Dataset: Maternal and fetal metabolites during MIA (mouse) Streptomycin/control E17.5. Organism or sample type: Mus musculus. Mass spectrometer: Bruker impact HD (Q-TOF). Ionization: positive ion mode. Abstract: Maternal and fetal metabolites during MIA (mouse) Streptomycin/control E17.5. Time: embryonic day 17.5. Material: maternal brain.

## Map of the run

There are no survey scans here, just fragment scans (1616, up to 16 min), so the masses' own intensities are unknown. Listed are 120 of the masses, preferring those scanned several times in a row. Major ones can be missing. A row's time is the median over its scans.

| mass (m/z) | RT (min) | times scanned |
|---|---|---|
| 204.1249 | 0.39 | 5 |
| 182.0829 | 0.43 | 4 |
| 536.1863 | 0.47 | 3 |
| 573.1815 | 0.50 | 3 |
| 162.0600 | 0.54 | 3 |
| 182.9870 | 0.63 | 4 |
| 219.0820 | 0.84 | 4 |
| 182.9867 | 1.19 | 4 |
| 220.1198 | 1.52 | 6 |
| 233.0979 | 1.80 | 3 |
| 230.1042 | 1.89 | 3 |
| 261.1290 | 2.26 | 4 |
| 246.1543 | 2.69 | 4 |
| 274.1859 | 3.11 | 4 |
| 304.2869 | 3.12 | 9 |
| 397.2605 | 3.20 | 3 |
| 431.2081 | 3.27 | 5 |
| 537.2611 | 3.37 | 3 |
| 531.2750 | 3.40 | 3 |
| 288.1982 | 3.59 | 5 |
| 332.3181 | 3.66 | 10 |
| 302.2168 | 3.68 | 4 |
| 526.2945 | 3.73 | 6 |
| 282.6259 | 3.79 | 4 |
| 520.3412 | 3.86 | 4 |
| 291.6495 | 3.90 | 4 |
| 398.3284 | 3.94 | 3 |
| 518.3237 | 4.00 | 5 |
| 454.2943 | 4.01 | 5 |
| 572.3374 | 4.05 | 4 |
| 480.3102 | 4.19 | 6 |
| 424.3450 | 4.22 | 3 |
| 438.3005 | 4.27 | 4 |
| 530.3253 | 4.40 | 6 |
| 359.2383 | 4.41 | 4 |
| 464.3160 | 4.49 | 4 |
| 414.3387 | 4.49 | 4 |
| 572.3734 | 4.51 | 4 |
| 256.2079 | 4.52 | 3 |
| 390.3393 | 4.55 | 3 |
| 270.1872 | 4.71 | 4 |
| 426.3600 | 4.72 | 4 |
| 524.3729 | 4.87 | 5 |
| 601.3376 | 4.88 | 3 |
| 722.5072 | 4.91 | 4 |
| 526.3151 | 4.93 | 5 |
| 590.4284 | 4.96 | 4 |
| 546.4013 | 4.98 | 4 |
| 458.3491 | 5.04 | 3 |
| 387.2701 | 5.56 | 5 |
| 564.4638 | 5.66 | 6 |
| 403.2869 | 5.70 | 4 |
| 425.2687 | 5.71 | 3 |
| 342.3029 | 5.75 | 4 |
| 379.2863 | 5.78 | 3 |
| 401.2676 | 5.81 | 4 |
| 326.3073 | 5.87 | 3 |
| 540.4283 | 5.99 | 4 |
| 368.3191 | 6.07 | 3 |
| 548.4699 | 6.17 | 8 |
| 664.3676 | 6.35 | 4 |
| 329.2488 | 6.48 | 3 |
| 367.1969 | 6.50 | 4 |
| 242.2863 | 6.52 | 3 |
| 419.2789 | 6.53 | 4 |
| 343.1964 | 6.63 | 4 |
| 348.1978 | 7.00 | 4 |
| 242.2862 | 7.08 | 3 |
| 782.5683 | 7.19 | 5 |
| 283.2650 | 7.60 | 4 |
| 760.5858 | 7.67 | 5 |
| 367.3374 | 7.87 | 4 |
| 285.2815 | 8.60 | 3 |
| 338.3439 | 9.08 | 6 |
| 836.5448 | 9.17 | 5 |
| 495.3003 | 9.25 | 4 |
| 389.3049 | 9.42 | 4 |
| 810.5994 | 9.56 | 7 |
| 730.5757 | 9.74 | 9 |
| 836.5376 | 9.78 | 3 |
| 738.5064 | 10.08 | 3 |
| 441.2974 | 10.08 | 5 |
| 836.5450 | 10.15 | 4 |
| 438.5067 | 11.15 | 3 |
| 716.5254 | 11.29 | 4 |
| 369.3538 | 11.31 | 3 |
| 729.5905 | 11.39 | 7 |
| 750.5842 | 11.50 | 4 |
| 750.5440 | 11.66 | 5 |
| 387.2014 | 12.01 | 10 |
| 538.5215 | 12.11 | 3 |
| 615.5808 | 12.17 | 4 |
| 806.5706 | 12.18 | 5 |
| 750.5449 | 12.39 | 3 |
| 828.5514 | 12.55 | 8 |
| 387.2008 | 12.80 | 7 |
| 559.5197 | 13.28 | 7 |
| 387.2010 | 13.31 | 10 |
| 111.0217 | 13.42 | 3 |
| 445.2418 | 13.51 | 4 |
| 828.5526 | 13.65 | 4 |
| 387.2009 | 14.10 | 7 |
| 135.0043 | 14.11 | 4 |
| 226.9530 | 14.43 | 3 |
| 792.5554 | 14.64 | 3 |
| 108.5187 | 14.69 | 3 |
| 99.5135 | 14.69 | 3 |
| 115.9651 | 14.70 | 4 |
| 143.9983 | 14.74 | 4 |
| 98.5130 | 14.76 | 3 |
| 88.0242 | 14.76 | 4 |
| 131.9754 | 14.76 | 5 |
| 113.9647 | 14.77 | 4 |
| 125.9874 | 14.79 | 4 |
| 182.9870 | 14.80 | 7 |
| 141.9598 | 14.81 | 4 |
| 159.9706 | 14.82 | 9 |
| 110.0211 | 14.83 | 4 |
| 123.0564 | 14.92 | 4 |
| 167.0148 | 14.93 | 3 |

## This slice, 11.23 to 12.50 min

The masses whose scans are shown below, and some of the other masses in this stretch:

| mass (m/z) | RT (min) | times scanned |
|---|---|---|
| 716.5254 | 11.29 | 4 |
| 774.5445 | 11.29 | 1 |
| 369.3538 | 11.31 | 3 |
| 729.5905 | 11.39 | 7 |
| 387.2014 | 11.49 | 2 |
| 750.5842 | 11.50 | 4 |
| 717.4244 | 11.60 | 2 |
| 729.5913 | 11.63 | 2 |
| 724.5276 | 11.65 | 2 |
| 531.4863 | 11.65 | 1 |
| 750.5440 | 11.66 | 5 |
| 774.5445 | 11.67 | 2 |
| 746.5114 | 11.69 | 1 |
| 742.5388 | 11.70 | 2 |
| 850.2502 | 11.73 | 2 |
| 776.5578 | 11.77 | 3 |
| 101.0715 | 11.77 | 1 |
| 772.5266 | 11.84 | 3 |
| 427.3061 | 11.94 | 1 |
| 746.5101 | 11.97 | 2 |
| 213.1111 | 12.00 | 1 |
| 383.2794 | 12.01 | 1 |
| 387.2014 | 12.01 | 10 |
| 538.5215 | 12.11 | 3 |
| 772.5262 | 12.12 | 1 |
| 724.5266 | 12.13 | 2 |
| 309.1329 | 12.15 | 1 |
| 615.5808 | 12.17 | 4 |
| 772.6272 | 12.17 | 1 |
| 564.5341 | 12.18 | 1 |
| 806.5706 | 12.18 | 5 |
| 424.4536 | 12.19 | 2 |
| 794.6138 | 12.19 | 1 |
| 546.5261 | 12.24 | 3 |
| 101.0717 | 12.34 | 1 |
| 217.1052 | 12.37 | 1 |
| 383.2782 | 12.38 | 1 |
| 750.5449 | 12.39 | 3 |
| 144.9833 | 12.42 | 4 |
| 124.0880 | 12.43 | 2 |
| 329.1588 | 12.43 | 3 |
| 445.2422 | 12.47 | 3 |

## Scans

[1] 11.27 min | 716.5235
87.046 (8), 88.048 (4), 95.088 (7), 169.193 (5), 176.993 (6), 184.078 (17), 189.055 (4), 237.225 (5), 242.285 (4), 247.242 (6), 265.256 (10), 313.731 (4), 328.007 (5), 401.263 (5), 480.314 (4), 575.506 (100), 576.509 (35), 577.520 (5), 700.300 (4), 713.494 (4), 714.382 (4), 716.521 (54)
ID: Ion formula C39H75NO8P+; adduct and structure open. Estimated probability 0.99. Likely class: Glycerophospholipids.
Assigned peaks:
  87.046 = C4H7O2+
  184.078 = C12H10NO+
  237.225 = C16H29O+
  242.285 = C16H36N+
  265.256 = C18H33O+
  480.314 = C23H47NO7P+
  575.506 = C37H67O4+
  716.521 = C39H75NO8P+ (precursor)

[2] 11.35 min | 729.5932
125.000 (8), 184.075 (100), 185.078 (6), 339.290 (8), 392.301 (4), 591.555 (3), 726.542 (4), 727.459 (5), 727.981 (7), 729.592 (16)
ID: sphingomyelin; SM 36:2;O2; C41H81N2O6P; [M+H]+.
Assigned peaks:
  184.075 = C5H15NO4P+
  339.290 = C21H39O3+
  729.592 = C41H82N2O6P+ (precursor)

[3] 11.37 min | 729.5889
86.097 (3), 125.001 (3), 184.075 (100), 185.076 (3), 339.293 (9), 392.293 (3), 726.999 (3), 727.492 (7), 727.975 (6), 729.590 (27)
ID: SM 36:2;O2, C41H81N2O6P, [M+H]+; sphingomyelin by its class-specific fragments.
Assigned peaks:
  184.075 = C5H15NO4P+
  729.590 = C41H82N2O6P+ (precursor)

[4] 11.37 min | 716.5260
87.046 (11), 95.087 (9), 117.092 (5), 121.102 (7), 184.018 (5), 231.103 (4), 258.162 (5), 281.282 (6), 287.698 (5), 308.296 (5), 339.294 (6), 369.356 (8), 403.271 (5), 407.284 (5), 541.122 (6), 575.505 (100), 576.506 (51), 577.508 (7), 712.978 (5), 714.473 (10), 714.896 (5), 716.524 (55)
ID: Level 3: PE 34:2 | C39H74NO8P | [M+H]+.
Assigned peaks:
  87.046 = C4H7O2+
  95.087 = C7H11+
  117.092 = C6H13O2+
  121.102 = C9H13+
  184.018 = C7H7NO3P+
  308.296 = C20H38NO+
  339.294 = C21H39O3+
  369.356 = C27H45+
  407.284 = C24H39O5+
  575.505 = C37H67O4+
  576.506 = C36H66NO4+
  716.524 = C39H75NO8P+ (precursor)

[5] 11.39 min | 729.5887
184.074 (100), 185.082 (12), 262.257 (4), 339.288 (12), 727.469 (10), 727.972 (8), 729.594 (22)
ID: Lipid: SM 36:2;O2 (C41H81N2O6P, [M+H]+). Sum composition; the individual chains are not resolved.
Assigned peaks:
  184.074 = C5H15NO4P+
  729.594 = C41H82N2O6P+ (precursor)

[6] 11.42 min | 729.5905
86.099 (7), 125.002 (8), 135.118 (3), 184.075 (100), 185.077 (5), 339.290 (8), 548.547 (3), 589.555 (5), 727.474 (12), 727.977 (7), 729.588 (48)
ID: Fragments are those of a sphingomyelin. Mass fits SM 36:2;O2, C41H81N2O6P, as [M+H]+.
Assigned peaks:
  125.002 = C2H6O4P+
  184.075 = C5H15NO4P+
  339.290 = C21H39O3+
  729.588 = C41H82N2O6P+ (precursor)

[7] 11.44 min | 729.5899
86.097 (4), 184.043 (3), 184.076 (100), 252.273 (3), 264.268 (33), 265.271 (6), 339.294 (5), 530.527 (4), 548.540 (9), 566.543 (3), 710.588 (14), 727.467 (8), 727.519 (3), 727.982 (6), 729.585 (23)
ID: Fragments are those of a sphingomyelin. Mass fits SM 36:2;O2, C41H81N2O6P, as [M+H]+.

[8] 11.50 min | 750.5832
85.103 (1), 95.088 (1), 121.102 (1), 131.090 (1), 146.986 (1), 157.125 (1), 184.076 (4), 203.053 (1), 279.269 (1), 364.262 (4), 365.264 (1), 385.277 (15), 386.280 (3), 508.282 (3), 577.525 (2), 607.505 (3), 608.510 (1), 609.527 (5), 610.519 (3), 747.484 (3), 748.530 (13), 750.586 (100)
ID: A weak lead: HexCer 36:1;O2, C42H81NO8, [M+Na]+. This ion alone may not settle the call. Estimated probability 0.63.
Assigned peaks:
  85.103 = C6H13+
  121.102 = C9H13+
  203.053 = C6H12NaO6+
  750.586 = C42H81NNaO8+ (precursor)

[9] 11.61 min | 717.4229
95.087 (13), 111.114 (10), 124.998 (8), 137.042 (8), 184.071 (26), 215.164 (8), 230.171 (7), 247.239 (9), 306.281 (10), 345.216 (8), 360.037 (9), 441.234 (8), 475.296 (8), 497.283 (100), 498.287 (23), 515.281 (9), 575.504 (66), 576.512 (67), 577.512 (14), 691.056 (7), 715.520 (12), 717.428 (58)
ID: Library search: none. No confident formula. Fragments with one fitting formula: 95.087 C7H11+.

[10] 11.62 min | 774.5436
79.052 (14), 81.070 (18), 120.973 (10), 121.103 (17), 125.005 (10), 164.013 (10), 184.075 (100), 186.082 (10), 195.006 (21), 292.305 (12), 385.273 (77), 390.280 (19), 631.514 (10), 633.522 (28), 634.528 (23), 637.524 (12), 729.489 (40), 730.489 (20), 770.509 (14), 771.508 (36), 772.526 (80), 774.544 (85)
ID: Tentative composition C45H77NO7P+. Estimated probability 0.58. Likely class: Glycerophospholipids.
Assigned peaks:
  81.070 = C6H9+
  121.103 = C9H13+
  164.013 = C4H7NO4P+
  184.075 = C5H15NO4P+
  195.006 = C5H8O6P+
  292.305 = C20H38N+
  385.273 = C18H42O6P+
  729.489 = C43H70O7P+ loss of C2H7N
  730.489 = C42H69NO7P+ loss of C3H8
  774.544 = C45H77NO7P+ (precursor)

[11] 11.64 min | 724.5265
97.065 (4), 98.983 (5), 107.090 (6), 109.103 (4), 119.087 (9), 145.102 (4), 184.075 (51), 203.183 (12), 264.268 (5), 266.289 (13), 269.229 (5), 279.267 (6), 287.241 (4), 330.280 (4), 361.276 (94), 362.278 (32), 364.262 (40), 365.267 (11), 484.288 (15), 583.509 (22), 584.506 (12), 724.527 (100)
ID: Ion formula C41H75NO7P+; adduct and structure open. Estimated probability 1.00. Likely class: Glycerophospholipids.
Assigned peaks:
  97.065 = C6H9O+
  109.103 = C8H13+
  119.087 = C9H11+
  145.102 = C11H13+
  184.075 = C5H15NO4P+
  266.289 = C18H36N+
  269.229 = C20H29+
  287.241 = C20H31O+
  330.280 = C22H36NO+
  361.276 = C23H37O3+
  364.262 = C18H39NO4P+
  484.288 = C25H43NO6P+
  584.506 = C38H66NO3+
  724.527 = C41H75NO7P+ (precursor)

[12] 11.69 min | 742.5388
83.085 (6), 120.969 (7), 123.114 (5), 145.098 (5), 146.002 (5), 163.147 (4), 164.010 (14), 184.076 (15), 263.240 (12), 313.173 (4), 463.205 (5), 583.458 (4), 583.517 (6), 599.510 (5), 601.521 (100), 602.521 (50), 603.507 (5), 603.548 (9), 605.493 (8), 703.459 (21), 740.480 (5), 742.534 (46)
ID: Ion formula C41H77NO8P+; adduct and structure open. Estimated probability 0.98. Likely class: Glycerophospholipids.
Assigned peaks:
  83.085 = C6H11+
  120.969 = C2H2O4P+
  146.002 = C4H5NO3P+
  263.240 = C18H31O+
  583.517 = C39H67O3+
  599.510 = C39H67O4+
  601.521 = C39H69O4+
  602.521 = C38H68NO4+
  603.507 = C38H67O5+
  605.493 = C34H70O6P+

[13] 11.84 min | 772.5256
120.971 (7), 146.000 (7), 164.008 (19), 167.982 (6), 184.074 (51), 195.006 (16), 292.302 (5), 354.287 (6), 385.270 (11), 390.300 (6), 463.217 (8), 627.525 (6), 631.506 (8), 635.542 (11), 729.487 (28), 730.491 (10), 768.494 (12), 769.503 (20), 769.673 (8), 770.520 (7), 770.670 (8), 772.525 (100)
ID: Ion formula C43H76NNaO7P+; adduct and structure open. Estimated probability 0.91. Likely class: Glycerophospholipids. This ion alone may not settle the call.
Assigned peaks:
  120.971 = C2H2O4P+
  146.000 = C2H6NNaO3P+
  164.008 = C2H8NNaO4P+
  390.300 = C22H41NNaO3+
  635.542 = C41H72NaO3+
  729.487 = C41H71NaO7P+ loss of C2H5N
  772.525 = C43H76NNaO7P+ (precursor)

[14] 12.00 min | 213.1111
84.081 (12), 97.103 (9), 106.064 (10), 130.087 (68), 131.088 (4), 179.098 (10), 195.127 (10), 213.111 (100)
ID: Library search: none. No confident formula. Fragments with one fitting formula: 97.103 C7H13+, 84.081 C5H10N+. Commonly read as 84.081 (lysine or pipecolate immonium), though other structures fit.

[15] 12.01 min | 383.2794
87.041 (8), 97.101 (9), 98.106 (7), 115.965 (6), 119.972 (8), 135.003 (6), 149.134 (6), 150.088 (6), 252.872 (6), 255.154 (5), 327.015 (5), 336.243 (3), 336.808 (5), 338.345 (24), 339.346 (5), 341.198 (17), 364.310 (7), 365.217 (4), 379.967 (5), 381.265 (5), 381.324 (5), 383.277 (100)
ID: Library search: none. No confident formula. Fragments with one fitting formula: 149.134 C11H17+, 97.101 C7H13+.

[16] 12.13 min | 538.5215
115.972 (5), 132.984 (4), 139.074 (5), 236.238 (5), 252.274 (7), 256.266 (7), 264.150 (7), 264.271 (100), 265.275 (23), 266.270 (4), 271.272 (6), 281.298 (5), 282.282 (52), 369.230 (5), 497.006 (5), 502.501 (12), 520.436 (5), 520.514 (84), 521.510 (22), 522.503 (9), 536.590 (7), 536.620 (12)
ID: Cer 18:1;O2/16:0, C34H67NO3, [M+H]+; ceramide by its class-specific fragments.
Assigned peaks:
  236.238 = C16H30N+
  256.266 = C16H34NO+
  264.271 = C18H34N+
  282.282 = C18H36NO+
  502.501 = C34H64NO+ loss of 2 H2O
  520.514 = C34H66NO2+ loss of H2O

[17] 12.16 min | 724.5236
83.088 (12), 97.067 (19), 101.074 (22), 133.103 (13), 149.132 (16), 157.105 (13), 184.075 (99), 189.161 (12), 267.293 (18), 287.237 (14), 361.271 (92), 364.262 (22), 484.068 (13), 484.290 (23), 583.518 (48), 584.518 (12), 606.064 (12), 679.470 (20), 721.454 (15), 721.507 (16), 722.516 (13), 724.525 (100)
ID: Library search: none. No confident formula. Losses from the precursor: C2H7N to 679.470. Fragments with one fitting formula: 133.103 C10H13+.

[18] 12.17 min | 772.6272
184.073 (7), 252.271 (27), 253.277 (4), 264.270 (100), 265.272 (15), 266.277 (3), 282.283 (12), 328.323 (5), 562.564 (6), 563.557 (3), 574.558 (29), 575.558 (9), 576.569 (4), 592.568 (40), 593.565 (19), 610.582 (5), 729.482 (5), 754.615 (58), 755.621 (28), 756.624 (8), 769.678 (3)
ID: Ion C44H86NO9+, likely [M+H]+ of C44H85NO9; structure open. Estimated probability 0.97. Likely class: Fatty Acyls.
Assigned peaks:
  252.271 = C17H34N+
  264.270 = C18H34N+
  282.283 = C18H36NO+
  328.323 = C20H42NO2+
  562.564 = C37H72NO2+
  574.558 = C38H72NO2+
  575.558 = C42H71+
  592.568 = C38H74NO3+
  610.582 = C38H76NO4+

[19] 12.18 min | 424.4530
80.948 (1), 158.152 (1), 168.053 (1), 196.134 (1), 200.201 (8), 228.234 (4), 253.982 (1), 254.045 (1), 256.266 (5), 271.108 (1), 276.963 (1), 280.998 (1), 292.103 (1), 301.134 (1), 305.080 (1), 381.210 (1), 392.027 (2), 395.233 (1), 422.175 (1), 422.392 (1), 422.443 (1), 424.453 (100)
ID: Tentative composition C28H58NO+.

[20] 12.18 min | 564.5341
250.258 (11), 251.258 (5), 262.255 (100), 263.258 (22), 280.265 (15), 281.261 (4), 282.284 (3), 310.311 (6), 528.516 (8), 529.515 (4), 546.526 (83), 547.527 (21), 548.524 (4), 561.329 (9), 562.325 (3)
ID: Ion C36H70NO3+, likely [M+H]+ of C36H69NO3; structure open. Estimated probability 0.99. Likely class: Sphingolipids.
Assigned peaks:
  262.255 = C18H32N+
  280.265 = C18H34NO+
  310.311 = C20H40NO+
  528.516 = C36H66NO+ loss of 2 H2O
  546.526 = C36H68NO2+ loss of H2O

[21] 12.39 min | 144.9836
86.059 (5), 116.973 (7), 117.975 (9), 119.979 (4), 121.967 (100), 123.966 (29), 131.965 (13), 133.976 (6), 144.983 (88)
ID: Reads as inorganic or metal-containing ion. Estimated probability 0.80.

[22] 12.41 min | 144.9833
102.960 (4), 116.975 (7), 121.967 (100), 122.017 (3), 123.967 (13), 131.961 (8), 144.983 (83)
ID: Reads as inorganic or metal-containing ion. Estimated probability 0.80.

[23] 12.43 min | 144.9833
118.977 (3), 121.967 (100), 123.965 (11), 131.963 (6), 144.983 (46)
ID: Reads as inorganic or metal-containing ion. Estimated probability 0.80.

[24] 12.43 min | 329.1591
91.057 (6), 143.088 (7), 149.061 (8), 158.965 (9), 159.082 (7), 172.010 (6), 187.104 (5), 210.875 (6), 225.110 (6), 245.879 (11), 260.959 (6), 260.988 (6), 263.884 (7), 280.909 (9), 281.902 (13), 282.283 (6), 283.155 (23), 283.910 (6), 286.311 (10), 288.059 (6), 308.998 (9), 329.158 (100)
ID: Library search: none. No confident formula. Losses from the precursor: CH2O2 to 283.155.

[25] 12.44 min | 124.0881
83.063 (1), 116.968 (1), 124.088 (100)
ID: Tentative composition C6H10N3+. A better scan would help confirm this.

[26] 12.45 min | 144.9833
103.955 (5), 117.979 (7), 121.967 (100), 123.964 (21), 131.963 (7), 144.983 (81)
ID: Reads as inorganic or metal-containing ion. Estimated probability 0.80.

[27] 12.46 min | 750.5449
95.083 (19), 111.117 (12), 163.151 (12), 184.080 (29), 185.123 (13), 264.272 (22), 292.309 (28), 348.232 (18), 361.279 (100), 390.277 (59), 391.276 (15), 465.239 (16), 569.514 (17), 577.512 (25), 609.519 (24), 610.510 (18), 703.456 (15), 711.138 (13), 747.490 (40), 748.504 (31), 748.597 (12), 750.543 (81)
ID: Tentative composition C43H77NO7P+. Estimated probability 0.79. Likely class: Glycerophospholipids.
Assigned peaks:
  111.117 = C8H15+
  163.151 = C12H19+
  264.272 = C18H34N+
  348.232 = C17H35NO4P+
  390.277 = C20H41NO4P+
  750.543 = C43H77NO7P+ (precursor)

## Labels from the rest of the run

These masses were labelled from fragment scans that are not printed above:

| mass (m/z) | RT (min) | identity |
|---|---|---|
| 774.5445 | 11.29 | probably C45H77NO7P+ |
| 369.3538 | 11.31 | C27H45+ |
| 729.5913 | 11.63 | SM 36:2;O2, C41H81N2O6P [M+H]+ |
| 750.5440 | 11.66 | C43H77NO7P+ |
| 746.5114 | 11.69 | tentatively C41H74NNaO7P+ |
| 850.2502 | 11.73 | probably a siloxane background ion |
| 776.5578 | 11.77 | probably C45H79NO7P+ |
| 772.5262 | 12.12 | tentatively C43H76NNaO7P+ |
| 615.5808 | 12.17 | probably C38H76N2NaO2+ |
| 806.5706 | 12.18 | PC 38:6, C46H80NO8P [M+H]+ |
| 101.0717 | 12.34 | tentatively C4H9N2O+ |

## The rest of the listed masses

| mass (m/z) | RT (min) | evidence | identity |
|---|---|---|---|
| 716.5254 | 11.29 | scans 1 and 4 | PE 34:2, C39H74NO8P [M+H]+ |
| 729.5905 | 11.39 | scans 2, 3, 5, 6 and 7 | SM 36:2;O2, C41H81N2O6P [M+H]+ |
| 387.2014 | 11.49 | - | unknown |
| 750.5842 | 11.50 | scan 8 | tentatively HexCer 36:1;O2, C42H81NO8 [M+Na]+ |
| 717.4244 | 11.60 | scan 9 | unknown |
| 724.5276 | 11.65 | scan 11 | C41H75NO7P+ |
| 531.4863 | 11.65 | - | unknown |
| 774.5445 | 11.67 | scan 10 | tentatively C45H77NO7P+ |
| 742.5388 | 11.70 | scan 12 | C41H77NO8P+ |
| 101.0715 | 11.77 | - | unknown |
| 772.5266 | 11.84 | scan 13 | probably C43H76NNaO7P+ |
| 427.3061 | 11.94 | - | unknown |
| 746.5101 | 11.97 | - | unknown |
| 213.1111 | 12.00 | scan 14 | unknown |
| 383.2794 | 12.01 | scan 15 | unknown |
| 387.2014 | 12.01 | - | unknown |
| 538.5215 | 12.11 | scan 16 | Cer 18:1;O2/16:0, C34H67NO3 [M+H]+ |
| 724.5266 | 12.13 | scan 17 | unknown |
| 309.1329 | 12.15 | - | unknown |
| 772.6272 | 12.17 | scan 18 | probably C44H85NO9 [M+H]+ |
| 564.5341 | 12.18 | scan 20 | probably C36H69NO3 [M+H]+ |
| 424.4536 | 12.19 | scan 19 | tentatively C28H58NO+ |
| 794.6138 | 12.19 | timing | probably [M+Na]+ of the molecule that gives 772.6272 (C44H85NO9) |
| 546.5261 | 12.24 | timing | probably [M+H-H2O]+ of the molecule that gives 564.5341 (C36H69NO3) |
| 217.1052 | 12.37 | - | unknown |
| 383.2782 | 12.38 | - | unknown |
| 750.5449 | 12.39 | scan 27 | tentatively C43H77NO7P+ |
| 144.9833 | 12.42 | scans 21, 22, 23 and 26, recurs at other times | probably an inorganic or metal-containing ion (perhaps background, or a peak's tail) |
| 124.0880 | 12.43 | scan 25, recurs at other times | tentatively C6H10N3+ (perhaps background, or a peak's tail) |
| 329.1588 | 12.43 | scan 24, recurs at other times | unknown (perhaps background, or a peak's tail) |
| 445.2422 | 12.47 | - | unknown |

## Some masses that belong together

- At 12.17 min, 2 masses probably come from one molecule, C44H85NO9: 772.6272 [M+H]+ and 794.6138 [M+Na]+.
- At 12.18 min, 2 masses probably come from one molecule, C36H69NO3: 564.5341 [M+H]+ and 546.5261 [M+H-H2O]+.